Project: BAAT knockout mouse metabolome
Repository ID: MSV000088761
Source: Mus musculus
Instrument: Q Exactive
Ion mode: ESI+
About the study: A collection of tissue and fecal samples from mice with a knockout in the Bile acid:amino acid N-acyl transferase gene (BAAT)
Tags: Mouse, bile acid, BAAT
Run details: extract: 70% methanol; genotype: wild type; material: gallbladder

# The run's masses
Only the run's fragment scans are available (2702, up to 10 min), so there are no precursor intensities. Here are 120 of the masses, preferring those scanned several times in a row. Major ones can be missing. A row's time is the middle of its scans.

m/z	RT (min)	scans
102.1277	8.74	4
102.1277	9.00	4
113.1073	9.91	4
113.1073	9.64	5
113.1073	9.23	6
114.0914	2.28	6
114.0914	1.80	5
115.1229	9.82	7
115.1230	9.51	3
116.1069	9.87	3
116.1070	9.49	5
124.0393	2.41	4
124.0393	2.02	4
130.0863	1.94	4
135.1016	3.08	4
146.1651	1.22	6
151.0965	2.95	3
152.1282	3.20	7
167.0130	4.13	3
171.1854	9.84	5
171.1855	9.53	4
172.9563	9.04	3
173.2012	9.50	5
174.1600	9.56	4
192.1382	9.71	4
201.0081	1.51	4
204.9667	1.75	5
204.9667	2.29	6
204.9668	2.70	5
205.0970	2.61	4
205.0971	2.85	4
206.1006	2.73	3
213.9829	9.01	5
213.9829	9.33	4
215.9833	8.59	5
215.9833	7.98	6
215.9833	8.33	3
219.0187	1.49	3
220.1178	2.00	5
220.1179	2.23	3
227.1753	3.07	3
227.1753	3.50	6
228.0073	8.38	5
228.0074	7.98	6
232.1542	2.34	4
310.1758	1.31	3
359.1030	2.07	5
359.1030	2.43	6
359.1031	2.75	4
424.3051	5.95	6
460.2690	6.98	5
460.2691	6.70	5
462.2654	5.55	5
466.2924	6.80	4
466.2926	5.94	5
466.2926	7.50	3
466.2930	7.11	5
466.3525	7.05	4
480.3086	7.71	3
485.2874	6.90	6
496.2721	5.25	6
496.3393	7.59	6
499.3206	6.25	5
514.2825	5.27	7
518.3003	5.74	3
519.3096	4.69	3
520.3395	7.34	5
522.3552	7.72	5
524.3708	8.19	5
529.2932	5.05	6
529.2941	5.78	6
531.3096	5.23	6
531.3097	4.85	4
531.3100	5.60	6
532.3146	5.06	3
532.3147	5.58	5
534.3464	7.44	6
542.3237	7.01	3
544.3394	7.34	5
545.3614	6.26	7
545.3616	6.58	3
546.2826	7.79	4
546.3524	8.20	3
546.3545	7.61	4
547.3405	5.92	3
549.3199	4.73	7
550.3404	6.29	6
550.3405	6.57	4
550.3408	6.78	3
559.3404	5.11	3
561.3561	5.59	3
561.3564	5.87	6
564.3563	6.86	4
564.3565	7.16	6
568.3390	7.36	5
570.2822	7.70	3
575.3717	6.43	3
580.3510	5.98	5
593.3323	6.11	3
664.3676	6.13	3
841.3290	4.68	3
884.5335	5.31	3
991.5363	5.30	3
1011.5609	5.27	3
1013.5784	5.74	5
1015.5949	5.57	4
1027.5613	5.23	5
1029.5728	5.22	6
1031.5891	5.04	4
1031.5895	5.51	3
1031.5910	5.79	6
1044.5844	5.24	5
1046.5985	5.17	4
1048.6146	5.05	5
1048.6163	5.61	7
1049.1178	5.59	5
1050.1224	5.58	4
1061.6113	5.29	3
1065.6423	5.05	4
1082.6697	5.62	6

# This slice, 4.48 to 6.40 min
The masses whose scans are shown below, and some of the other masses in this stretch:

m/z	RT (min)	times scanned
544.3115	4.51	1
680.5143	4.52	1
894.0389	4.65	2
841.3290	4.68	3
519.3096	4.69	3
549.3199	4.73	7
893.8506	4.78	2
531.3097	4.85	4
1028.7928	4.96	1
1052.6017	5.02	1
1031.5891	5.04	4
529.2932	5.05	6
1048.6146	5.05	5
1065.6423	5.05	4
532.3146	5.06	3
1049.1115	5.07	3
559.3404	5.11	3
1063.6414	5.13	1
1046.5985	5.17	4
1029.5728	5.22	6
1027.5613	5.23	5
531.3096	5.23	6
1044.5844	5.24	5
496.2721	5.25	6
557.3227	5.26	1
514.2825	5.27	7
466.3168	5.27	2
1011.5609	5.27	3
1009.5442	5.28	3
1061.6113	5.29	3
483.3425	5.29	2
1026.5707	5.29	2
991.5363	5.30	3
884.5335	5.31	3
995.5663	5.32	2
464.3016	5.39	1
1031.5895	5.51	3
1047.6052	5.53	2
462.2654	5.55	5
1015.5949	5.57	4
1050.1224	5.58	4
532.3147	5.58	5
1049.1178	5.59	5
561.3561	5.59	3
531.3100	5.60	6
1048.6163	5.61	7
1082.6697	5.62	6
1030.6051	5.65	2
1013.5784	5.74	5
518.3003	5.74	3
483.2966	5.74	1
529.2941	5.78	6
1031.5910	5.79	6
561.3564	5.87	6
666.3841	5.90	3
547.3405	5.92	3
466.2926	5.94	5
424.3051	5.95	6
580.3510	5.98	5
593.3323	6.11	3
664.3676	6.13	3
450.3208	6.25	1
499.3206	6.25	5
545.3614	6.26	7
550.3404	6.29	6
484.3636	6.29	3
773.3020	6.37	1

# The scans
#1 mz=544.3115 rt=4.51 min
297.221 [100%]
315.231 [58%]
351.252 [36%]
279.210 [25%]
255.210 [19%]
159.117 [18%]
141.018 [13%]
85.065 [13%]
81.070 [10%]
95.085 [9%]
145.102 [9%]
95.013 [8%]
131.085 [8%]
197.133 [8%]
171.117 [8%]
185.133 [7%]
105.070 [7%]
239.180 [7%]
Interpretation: Likely formula C27H42O10 ([M+NH4]+, ion C27H46NO10+). Class: Steroids and steroid derivatives. A better scan would help confirm this.
Peak formulas, by exact mass: 81.070 C6H9+; 85.065 C5H9O+; 95.013 C5H3O2+; 95.085 C7H11+; 105.070 C8H9+; 131.085 C10H11+; 141.018 C6H5O4+; 145.102 C11H13+; 159.117 C12H15+; 171.117 C13H15+; 185.133 C14H17+; 197.133 C15H17+; 239.180 C18H23+; 255.210 C19H27+; 279.210 C21H27+; 297.221 C21H29O+; 315.231 C21H31O2+; 351.252 C21H35O4+

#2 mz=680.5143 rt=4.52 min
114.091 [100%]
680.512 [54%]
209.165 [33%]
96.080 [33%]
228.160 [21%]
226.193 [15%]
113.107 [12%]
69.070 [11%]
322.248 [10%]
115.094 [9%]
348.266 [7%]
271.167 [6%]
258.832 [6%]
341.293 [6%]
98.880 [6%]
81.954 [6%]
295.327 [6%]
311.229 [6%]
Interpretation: [M+H]+ of C36H66N6O6; best candidate, uncertain: O=C1CCCCCNC(=O)CCCCCNC(=O)CCCCCNC(=O)CCCCCNC(=O)CCCCCNC(=O)CCCCCN1. What was isolated is the M+1 isotope of that ion.

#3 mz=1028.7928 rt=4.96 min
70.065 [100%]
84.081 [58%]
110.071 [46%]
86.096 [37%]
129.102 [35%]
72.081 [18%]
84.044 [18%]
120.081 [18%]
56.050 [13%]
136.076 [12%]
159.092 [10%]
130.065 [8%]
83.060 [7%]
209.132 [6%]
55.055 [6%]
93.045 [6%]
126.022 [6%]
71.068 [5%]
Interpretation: Fragments with one fitting formula: 159.092 C10H11N2+, 136.076 C8H10NO+, 130.065 C9H8N+, 129.102 C6H13N2O+, 120.081 C8H10N+, 110.071 C5H8N3+, 93.045 C5H5N2+, 86.096 C5H12N+, 84.081 C5H10N+, 84.044 C4H6NO+, 83.060 C4H7N2+, 72.081 C4H10N+, 70.065 C4H8N+, 56.050 C3H6N+, 55.055 C4H7+. Commonly read as 120.081 (phenylalanine immonium), 110.071 (histidine immonium), 86.096 (leucine or isoleucine immonium), though other structures fit.

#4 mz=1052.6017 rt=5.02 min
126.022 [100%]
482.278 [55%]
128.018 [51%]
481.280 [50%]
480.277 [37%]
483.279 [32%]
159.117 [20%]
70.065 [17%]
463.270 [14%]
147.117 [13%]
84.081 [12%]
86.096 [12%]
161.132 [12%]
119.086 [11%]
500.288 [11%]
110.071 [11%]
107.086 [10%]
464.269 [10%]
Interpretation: Fragments with one fitting formula: 161.132 C12H17+, 159.117 C12H15+, 147.117 C11H15+, 119.086 C9H11+, 110.071 C5H8N3+, 107.086 C8H11+, 86.096 C5H12N+, 84.081 C5H10N+, 70.065 C4H8N+. Commonly read as 70.065 (proline immonium), though other structures fit.

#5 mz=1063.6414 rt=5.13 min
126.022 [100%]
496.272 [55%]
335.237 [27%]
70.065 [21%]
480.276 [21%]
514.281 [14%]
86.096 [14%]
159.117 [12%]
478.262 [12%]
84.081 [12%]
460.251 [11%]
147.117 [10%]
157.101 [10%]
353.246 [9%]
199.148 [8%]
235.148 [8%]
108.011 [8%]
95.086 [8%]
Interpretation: Fragments with one fitting formula: 159.117 C12H15+, 157.101 C12H13+, 147.117 C11H15+, 95.086 C7H11+, 86.096 C5H12N+, 84.081 C5H10N+, 70.065 C4H8N+. Commonly read as 70.065 (proline immonium), though other structures fit.

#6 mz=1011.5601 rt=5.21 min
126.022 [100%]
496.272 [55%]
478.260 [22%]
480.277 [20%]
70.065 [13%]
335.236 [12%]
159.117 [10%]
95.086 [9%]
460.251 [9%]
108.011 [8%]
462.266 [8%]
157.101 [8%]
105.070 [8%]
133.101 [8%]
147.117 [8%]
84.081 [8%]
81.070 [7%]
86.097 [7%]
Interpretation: Fragments with one fitting formula: 159.117 C12H15+, 157.101 C12H13+, 147.117 C11H15+, 133.101 C10H13+, 105.070 C8H9+, 95.086 C7H11+, 86.097 C5H12N+, 84.081 C5H10N+, 81.070 C6H9+, 70.065 C4H8N+.

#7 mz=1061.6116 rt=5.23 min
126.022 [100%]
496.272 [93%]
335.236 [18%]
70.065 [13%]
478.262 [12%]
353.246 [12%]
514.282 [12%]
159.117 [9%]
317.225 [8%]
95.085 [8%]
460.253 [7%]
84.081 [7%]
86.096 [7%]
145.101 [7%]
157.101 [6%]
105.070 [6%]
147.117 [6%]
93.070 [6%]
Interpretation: Fragments with one fitting formula: 159.117 C12H15+, 157.101 C12H13+, 147.117 C11H15+, 145.101 C11H13+, 105.070 C8H9+, 95.085 C7H11+, 93.070 C7H9+, 86.096 C5H12N+, 84.081 C5H10N+, 70.065 C4H8N+.

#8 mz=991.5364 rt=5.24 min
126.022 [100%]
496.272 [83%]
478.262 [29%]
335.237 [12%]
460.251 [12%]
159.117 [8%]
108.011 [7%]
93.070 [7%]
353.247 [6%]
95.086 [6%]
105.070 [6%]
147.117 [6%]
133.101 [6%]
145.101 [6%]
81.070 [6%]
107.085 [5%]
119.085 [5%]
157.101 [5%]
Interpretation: Best ion formula, uncertain: C52H83N2O12S2+.
Peak formulas, by exact mass: 81.070 C6H9+; 93.070 C7H9+; 95.086 C7H11+; 105.070 C8H9+; 107.085 C8H11+; 108.011 C2H6NO2S+; 119.085 C9H11+; 126.022 C2H8NO3S+; 133.101 C10H13+; 145.101 C11H13+; 147.117 C11H15+; 157.101 C12H13+; 159.117 C12H15+; 460.251 C26H38NO4S+; 478.262 C26H40NO5S+; 496.272 C26H42NO6S+

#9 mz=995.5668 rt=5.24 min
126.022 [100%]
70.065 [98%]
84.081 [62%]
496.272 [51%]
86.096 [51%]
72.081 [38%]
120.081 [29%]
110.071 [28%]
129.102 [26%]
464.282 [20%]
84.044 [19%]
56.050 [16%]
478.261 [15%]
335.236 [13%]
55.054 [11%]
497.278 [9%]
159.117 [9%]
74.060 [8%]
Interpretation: Fragments with one fitting formula: 159.117 C12H15+, 129.102 C6H13N2O+, 120.081 C8H10N+, 110.071 C5H8N3+, 86.096 C5H12N+, 84.081 C5H10N+, 84.044 C4H6NO+, 74.060 C3H8NO+, 72.081 C4H10N+, 70.065 C4H8N+, 56.050 C3H6N+, 55.054 C4H7+. Commonly read as 120.081 (phenylalanine immonium), 110.071 (histidine immonium), 86.096 (leucine or isoleucine immonium), though other structures fit.

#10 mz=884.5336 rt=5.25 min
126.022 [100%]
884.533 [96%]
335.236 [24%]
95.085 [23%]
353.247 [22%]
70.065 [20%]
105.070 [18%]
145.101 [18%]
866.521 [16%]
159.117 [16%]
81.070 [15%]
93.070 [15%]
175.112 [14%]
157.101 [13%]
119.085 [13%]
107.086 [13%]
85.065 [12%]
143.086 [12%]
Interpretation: Likely formula C21H39NO6S ([2M+NH4]+, ion C42H82N3O12S2+). Another ion of the same compound would help confirm this.
Peak formulas, by exact mass: 70.065 C4H8N+; 81.070 C6H9+; 85.065 C5H9O+; 93.070 C7H9+; 95.085 C7H11+; 105.070 C8H9+; 107.086 C8H11+; 119.085 C9H11+; 126.022 C2H8NO3S+; 143.086 C11H11+; 145.101 C11H13+; 157.101 C12H13+; 159.117 C12H15+; 175.112 C12H15O+; 866.521 C42H80N3O11S2+; 884.533 precursor

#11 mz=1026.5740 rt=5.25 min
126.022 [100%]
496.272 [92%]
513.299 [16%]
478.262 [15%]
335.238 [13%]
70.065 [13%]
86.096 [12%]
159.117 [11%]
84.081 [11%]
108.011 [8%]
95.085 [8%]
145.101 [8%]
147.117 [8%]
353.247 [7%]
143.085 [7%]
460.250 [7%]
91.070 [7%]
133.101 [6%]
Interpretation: Fragments with one fitting formula: 159.117 C12H15+, 147.117 C11H15+, 145.101 C11H13+, 143.085 C11H11+, 133.101 C10H13+, 95.085 C7H11+, 86.096 C5H12N+, 84.081 C5H10N+, 70.065 C4H8N+.

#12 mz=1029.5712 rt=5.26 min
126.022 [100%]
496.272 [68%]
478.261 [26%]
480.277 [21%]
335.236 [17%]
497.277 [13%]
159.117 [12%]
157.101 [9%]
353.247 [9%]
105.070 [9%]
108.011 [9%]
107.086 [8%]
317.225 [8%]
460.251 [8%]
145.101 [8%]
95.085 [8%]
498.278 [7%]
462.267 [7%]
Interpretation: Fragments with one fitting formula: 159.117 C12H15+, 157.101 C12H13+, 145.101 C11H13+, 107.086 C8H11+, 105.070 C8H9+, 95.085 C7H11+.

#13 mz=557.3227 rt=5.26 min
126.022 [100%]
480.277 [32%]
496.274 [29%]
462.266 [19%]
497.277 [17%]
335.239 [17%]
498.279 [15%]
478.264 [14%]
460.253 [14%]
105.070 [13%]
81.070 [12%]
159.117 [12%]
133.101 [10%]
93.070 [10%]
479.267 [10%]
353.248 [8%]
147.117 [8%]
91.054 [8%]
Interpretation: Fragments with one fitting formula: 147.117 C11H15+, 133.101 C10H13+, 105.070 C8H9+, 93.070 C7H9+, 91.054 C7H7+, 81.070 C6H9+.

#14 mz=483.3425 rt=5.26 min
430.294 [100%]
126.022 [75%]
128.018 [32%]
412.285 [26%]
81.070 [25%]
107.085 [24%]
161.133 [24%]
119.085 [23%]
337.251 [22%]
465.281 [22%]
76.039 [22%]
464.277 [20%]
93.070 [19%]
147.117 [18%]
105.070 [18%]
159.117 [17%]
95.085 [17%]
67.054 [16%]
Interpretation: Likely formula C26H43NO6 ([M+NH4]+, ion C26H47N2O6+). Class: Steroids and steroid derivatives.
Peak formulas, by exact mass: 67.054 C5H7+; 76.039 C2H6NO2+; 81.070 C6H9+; 93.070 C7H9+; 95.085 C7H11+; 105.070 C8H9+; 107.085 C8H11+; 119.085 C9H11+; 147.117 C11H15+; 159.117 C12H15+; 161.133 C12H17+; 337.251 C24H33O+; 412.285 C26H38NO3+; 430.294 C26H40NO4+
Ranked candidates for C26H43NO6 [M+NH4]+: glycohyocholic acid, CC(CCC(=O)NCC(=O)O)C1CCC2C3C(O)C(O)C4CC(O)CCC4(C)C3CCC12C (0.15); CC(CCC(=O)NCC(=O)O)C1CCC2C3(O)CCC4CC(O)CCC4(C)C3CC(O)C12C (0.07); glycocholic acid, CC(CCC(=O)NCC(=O)O)C1CCC2C3C(O)CC4CC(O)CCC4(C)C3CC(O)C12C (0.06); CC(CCC(=O)NCC(=O)O)C1CCC2C3CC(O)C4CC(O)CCC4(C)C3CC(O)C12C (0.04); not listed (0.68)

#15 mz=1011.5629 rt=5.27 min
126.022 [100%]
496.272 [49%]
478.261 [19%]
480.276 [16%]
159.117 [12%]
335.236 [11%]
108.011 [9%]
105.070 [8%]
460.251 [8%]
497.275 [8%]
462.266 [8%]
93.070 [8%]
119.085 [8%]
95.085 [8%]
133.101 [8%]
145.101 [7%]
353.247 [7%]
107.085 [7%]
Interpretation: Fragments with one fitting formula: 159.117 C12H15+, 145.101 C11H13+, 133.101 C10H13+, 119.085 C9H11+, 107.085 C8H11+, 105.070 C8H9+, 95.085 C7H11+, 93.070 C7H9+.

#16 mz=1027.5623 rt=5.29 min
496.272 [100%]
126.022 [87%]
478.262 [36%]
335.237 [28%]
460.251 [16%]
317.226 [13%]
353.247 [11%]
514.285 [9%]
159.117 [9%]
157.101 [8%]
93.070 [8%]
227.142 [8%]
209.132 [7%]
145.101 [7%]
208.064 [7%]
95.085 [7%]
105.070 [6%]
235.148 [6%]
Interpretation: Best ion formula, uncertain: C52H87N2O14S2+. Class: Steroids and steroid derivatives.
Peak formulas, by exact mass: 93.070 C7H9+; 95.085 C7H11+; 105.070 C8H9+; 126.022 C2H8NO3S+; 145.101 C11H13+; 157.101 C12H13+; 159.117 C12H15+; 208.064 C7H14NO4S+; 227.142 C16H19O+; 460.251 C26H38NO4S+; 478.262 C26H40NO5S+; 496.272 C26H42NO6S+

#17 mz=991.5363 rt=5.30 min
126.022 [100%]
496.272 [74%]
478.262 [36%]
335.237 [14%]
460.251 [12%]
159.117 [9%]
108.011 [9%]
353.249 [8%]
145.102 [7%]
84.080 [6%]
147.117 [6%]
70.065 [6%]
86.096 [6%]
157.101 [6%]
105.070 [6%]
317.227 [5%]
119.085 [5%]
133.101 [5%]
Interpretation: Best ion formula, uncertain: C52H83N2O12S2+.
Peak formulas, by exact mass: 70.065 C4H8N+; 84.080 C5H10N+; 86.096 C5H12N+; 105.070 C8H9+; 108.011 C2H6NO2S+; 119.085 C9H11+; 126.022 C2H8NO3S+; 133.101 C10H13+; 145.102 C11H13+; 147.117 C11H15+; 157.101 C12H13+; 159.117 C12H15+; 460.251 C26H38NO4S+; 478.262 C26H40NO5S+; 496.272 C26H42NO6S+

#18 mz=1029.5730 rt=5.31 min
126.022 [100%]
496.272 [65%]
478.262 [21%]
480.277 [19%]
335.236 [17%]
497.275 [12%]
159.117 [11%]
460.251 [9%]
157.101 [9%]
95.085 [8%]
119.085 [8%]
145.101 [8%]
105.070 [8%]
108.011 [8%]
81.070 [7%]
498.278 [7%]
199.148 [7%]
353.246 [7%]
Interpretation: Fragments with one fitting formula: 159.117 C12H15+, 157.101 C12H13+, 145.101 C11H13+, 119.085 C9H11+, 105.070 C8H9+, 95.085 C7H11+, 81.070 C6H9+.

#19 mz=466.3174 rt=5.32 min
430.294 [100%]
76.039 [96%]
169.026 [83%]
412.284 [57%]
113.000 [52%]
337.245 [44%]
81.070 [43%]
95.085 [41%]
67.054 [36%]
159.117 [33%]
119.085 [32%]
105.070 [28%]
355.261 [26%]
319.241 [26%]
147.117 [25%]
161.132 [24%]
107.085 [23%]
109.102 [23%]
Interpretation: Elutes with scan 14, and together they fit one molecule, C26H43NO6, as [M+NH4]+ there and [M+H]+ here. [M+H]+ of C26H43NO6, probably glycocholic acid, CC(CCC(=O)NCC(=O)O)C1CCC2C3C(O)CC4CC(O)CCC4(C)C3CC(O)C12C. Class: Steroids and steroid derivatives.
Peak formulas, by exact mass: 67.054 C5H7+; 76.039 C2H6NO2+; 81.070 C6H9+; 95.085 C7H11+; 105.070 C8H9+; 107.085 C8H11+; 109.102 C8H13+; 119.085 C9H11+; 147.117 C11H15+; 159.117 C12H15+; 161.132 C12H17+; 319.241 C24H31+; 412.284 C26H38NO3+; 430.294 C26H40NO4+
Ranked candidates for C26H43NO6 [M+H]+: glycocholic acid, CC(CCC(=O)NCC(=O)O)C1CCC2C3C(O)CC4CC(O)CCC4(C)C3CC(O)C12C (0.73); CC(CCC(=O)NCC(=O)O)C1CCC2C3(O)CCC4CC(O)CCC4(C)C3CC(O)C12C (0.03); not listed (0.24)

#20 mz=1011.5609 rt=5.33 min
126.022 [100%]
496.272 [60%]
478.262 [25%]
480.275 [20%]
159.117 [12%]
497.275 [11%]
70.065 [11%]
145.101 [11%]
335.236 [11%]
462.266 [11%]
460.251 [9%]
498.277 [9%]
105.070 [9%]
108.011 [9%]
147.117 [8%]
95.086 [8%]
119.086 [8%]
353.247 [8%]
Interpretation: Fragments with one fitting formula: 159.117 C12H15+, 147.117 C11H15+, 145.101 C11H13+, 119.086 C9H11+, 105.070 C8H9+, 95.086 C7H11+, 70.065 C4H8N+.

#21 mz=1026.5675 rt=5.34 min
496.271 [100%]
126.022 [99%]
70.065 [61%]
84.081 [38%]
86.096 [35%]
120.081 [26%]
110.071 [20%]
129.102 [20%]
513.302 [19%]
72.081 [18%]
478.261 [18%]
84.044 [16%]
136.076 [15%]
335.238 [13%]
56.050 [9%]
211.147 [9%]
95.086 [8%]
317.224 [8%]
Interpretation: Fragments with one fitting formula: 136.076 C8H10NO+, 129.102 C6H13N2O+, 120.081 C8H10N+, 110.071 C5H8N3+, 95.086 C7H11+, 86.096 C5H12N+, 84.081 C5H10N+, 84.044 C4H6NO+, 72.081 C4H10N+, 70.065 C4H8N+, 56.050 C3H6N+. Commonly read as 136.076 (tyrosine immonium), 120.081 (phenylalanine immonium), 110.071 (histidine immonium), though other structures fit.

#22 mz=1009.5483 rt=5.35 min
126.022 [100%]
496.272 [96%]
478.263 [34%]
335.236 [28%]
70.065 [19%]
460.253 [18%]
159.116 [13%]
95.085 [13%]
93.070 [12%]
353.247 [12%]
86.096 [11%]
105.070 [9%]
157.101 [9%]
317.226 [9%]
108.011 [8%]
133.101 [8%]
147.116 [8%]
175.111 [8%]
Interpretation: Best ion formula, uncertain: C52H85N2O13S2+. Another ion of the same compound would help confirm this.
Peak formulas, by exact mass: 70.065 C4H8N+; 86.096 C5H12N+; 93.070 C7H9+; 95.085 C7H11+; 105.070 C8H9+; 108.011 C2H6NO2S+; 126.022 C2H8NO3S+; 133.101 C10H13+; 147.116 C11H15+; 157.101 C12H13+; 159.116 C12H15+; 175.111 C12H15O+; 496.272 C26H42NO6S+

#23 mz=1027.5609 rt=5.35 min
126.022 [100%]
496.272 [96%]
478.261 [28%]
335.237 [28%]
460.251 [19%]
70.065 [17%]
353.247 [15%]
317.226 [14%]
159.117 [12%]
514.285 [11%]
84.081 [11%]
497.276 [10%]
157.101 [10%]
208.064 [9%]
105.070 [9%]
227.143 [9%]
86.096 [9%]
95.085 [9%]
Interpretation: Best ion formula, uncertain: C52H87N2O14S2+.
Peak formulas, by exact mass: 70.065 C4H8N+; 84.081 C5H10N+; 86.096 C5H12N+; 95.085 C7H11+; 105.070 C8H9+; 126.022 C2H8NO3S+; 157.101 C12H13+; 159.117 C12H15+; 208.064 C7H14NO4S+; 227.143 C16H19O+; 460.251 C26H38NO4S+; 478.261 C26H40NO5S+; 496.272 C26H42NO6S+

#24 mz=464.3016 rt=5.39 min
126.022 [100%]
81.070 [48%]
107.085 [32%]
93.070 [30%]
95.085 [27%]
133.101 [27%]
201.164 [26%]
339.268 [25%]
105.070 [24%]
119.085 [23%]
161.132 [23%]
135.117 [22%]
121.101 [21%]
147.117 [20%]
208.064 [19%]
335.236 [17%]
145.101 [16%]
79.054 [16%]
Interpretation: Best ion formula, uncertain: C26H42NO6+. Class: Steroids and steroid derivatives. A better scan would help confirm this.
Peak formulas, by exact mass: 79.054 C6H7+; 81.070 C6H9+; 93.070 C7H9+; 95.085 C7H11+; 105.070 C8H9+; 107.085 C8H11+; 119.085 C9H11+; 121.101 C9H13+; 133.101 C10H13+; 135.117 C10H15+; 145.101 C11H13+; 147.117 C11H15+; 161.132 C12H17+; 201.164 C15H21+; 335.236 C24H31O+; 339.268 C24H35O+
Ranked candidates for C26H41NO6 [M+H]+: 7-oxo-glycodeoxycholate, CC(CCC(=O)NCC(=O)O)C1CCC2C3C(=O)CC4CC(O)CCC4(C)C3CC(O)C12C (0.35); not listed (0.65)

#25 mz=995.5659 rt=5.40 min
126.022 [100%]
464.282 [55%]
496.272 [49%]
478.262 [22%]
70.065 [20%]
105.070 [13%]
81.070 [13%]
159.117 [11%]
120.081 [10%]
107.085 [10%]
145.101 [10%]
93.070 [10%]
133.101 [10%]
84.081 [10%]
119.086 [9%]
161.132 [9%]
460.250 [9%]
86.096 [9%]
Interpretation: Fragments with one fitting formula: 161.132 C12H17+, 159.117 C12H15+, 145.101 C11H13+, 133.101 C10H13+, 120.081 C8H10N+, 119.086 C9H11+, 107.085 C8H11+, 105.070 C8H9+, 93.070 C7H9+, 86.096 C5H12N+, 84.081 C5H10N+, 81.070 C6H9+, 70.065 C4H8N+. Commonly read as 70.065 (proline immonium), though other structures fit.

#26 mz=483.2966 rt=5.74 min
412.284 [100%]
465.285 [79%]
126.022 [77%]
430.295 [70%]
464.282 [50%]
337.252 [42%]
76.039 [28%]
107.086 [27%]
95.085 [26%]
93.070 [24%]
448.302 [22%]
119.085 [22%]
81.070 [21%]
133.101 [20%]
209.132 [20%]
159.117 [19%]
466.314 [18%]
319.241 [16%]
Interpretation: Precursor loses H2O to 465.285. Fragments with one fitting formula: 159.117 C12H15+, 133.101 C10H13+, 119.085 C9H11+, 107.086 C8H11+, 95.085 C7H11+, 93.070 C7H9+, 81.070 C6H9+, 76.039 C2H6NO2+.

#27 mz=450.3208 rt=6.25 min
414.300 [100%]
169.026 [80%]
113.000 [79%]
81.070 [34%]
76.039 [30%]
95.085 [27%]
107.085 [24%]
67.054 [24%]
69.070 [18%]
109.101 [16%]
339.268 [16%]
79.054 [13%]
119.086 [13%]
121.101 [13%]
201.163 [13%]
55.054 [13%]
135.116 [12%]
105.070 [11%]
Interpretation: [M+H]+ of C26H43NO5; probably glycodeoxycholic acid, CC(CCC(=O)NCC(=O)O)C1CCC2C3CCC4CC(O)CCC4(C)C3CC(O)C12C or a near isomer. Class: Steroids and steroid derivatives.
Peak formulas, by exact mass: 55.054 C4H7+; 67.054 C5H7+; 69.070 C5H9+; 76.039 C2H6NO2+; 79.054 C6H7+; 81.070 C6H9+; 95.085 C7H11+; 105.070 C8H9+; 107.085 C8H11+; 109.101 C8H13+; 119.086 C9H11+; 121.101 C9H13+; 135.116 C10H15+; 201.163 C15H21+; 339.268 C24H35O+; 414.300 C26H40NO3+
Ranked candidates for C26H43NO5 [M+H]+: glycodeoxycholic acid, CC(CCC(=O)NCC(=O)O)C1CCC2C3CCC4CC(O)CCC4(C)C3CC(O)C12C (0.22); Glycoursodeoxycholic acid, CC(CCC(=O)NCC(=O)O)C1CCC2C3C(O)CC4CC(O)CCC4(C)C3CCC12C (0.07); not listed (0.71)

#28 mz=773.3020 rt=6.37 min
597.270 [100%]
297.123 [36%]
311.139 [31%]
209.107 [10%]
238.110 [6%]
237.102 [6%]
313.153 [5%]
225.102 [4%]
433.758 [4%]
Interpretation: Likely formula C40H44N4O12 ([M+H]+, ion C40H45N4O12+). Class: Tetrapyrroles and derivatives.
Peak formulas, by exact mass: 209.107 C14H13N2+; 225.102 C14H13N2O+; 237.102 C15H13N2O+; 297.123 C17H17N2O3+; 311.139 C18H19N2O3+; 313.153 C18H21N2O3+
Ranked candidates for C40H44N4O12 [M+H]+: C=CC1=C(C)C(C=c2[nH]c(=Cc3[nH]c(C=C4NC(=O)C(C)=C4C=C)c(C)c3CCC(=O)OC3OC(C(=O)O)C(O)C(O)C3O)c(CCC(=O)OC)c2C)=NC1=O (in silico) (0.07); C=CC1=C(C)C(=Cc2[nH]c(C=c3[nH]c(=CC4=NC(=O)C(C)=C4C=C)c(C)c3CCC(=O)OC)c(CCC(=O)OC3OC(C(=O)O)C(O)C(O)C3O)c2C)NC1=O (in silico) (0.04); not listed (0.89)

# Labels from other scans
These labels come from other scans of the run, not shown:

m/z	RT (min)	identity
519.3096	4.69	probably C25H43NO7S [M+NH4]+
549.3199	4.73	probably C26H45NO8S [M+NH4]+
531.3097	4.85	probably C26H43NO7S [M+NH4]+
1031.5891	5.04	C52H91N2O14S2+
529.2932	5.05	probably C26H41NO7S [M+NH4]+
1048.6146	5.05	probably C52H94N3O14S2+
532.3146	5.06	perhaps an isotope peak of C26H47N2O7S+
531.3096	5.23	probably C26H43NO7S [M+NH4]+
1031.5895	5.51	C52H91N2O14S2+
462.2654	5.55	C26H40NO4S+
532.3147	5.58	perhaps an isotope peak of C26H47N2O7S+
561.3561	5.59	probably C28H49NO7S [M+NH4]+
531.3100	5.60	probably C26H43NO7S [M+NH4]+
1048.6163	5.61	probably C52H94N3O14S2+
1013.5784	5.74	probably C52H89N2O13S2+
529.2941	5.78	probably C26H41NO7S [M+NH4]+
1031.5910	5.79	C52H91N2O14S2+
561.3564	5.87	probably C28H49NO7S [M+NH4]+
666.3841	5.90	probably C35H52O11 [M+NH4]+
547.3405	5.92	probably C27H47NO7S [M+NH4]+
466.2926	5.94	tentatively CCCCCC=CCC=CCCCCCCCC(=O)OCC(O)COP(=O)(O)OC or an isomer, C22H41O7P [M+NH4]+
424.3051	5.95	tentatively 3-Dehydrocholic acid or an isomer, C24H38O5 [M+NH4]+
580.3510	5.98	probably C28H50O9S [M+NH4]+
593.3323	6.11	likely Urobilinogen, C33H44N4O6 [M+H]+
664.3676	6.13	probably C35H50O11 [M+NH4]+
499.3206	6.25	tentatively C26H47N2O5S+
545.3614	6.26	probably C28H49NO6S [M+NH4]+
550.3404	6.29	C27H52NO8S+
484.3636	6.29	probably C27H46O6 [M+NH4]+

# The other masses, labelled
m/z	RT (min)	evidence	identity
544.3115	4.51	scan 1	probably C27H42O10 [M+NH4]+
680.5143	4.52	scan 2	perhaps an isotope peak of C36H67N6O6+
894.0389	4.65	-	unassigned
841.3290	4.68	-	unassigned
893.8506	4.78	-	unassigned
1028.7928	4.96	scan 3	unassigned
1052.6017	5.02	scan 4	unassigned
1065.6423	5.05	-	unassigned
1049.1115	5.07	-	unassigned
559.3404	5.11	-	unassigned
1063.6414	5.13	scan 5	unassigned
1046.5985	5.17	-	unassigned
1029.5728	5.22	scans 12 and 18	unassigned
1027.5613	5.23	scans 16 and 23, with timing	probably [2M+H]+ of the molecule that gives 531.3096 (C26H43NO7S)
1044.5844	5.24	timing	probably [2M+NH4]+ of the molecule that gives 531.3096 (C26H43NO7S)
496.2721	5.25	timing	probably [M+H-H2O]+ of the molecule that gives 531.3096 (C26H43NO7S)
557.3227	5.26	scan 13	unassigned
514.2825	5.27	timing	probably [M+H]+ of the molecule that gives 531.3096 (C26H43NO7S)
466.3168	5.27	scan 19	likely glycocholic acid, C26H43NO6 [M+H]+
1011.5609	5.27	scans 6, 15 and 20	unassigned
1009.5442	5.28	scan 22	tentatively C52H85N2O13S2+
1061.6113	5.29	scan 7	unassigned
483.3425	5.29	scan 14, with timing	probably [M+NH4]+ of the molecule that gives 466.3168 (likely glycocholic acid)
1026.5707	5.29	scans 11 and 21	unassigned
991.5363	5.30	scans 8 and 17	tentatively C52H83N2O12S2+
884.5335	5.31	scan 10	probably C21H39NO6S [2M+NH4]+
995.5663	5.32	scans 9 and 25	unassigned
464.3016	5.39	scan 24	tentatively C26H42NO6+
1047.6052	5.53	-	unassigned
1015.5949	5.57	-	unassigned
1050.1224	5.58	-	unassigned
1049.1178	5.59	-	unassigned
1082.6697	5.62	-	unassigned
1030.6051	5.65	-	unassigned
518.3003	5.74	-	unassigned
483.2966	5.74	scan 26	unassigned
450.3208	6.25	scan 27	likely glycodeoxycholic acid or an isomer, C26H43NO5 [M+H]+
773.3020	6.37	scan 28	probably C40H44N4O12 [M+H]+

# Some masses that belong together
- At 5.23 min, 5 masses probably come from one molecule, C26H43NO7S: 531.3096 [M+NH4]+, 514.2825 [M+H]+, 496.2721 [M+H-H2O]+, 1027.5613 [2M+H]+ and 1044.5844 [2M+NH4]+.
- At 5.27 min, 2 masses probably come from one molecule, likely glycocholic acid (C26H43NO6): 466.3168 [M+H]+ and 483.3425 [M+NH4]+.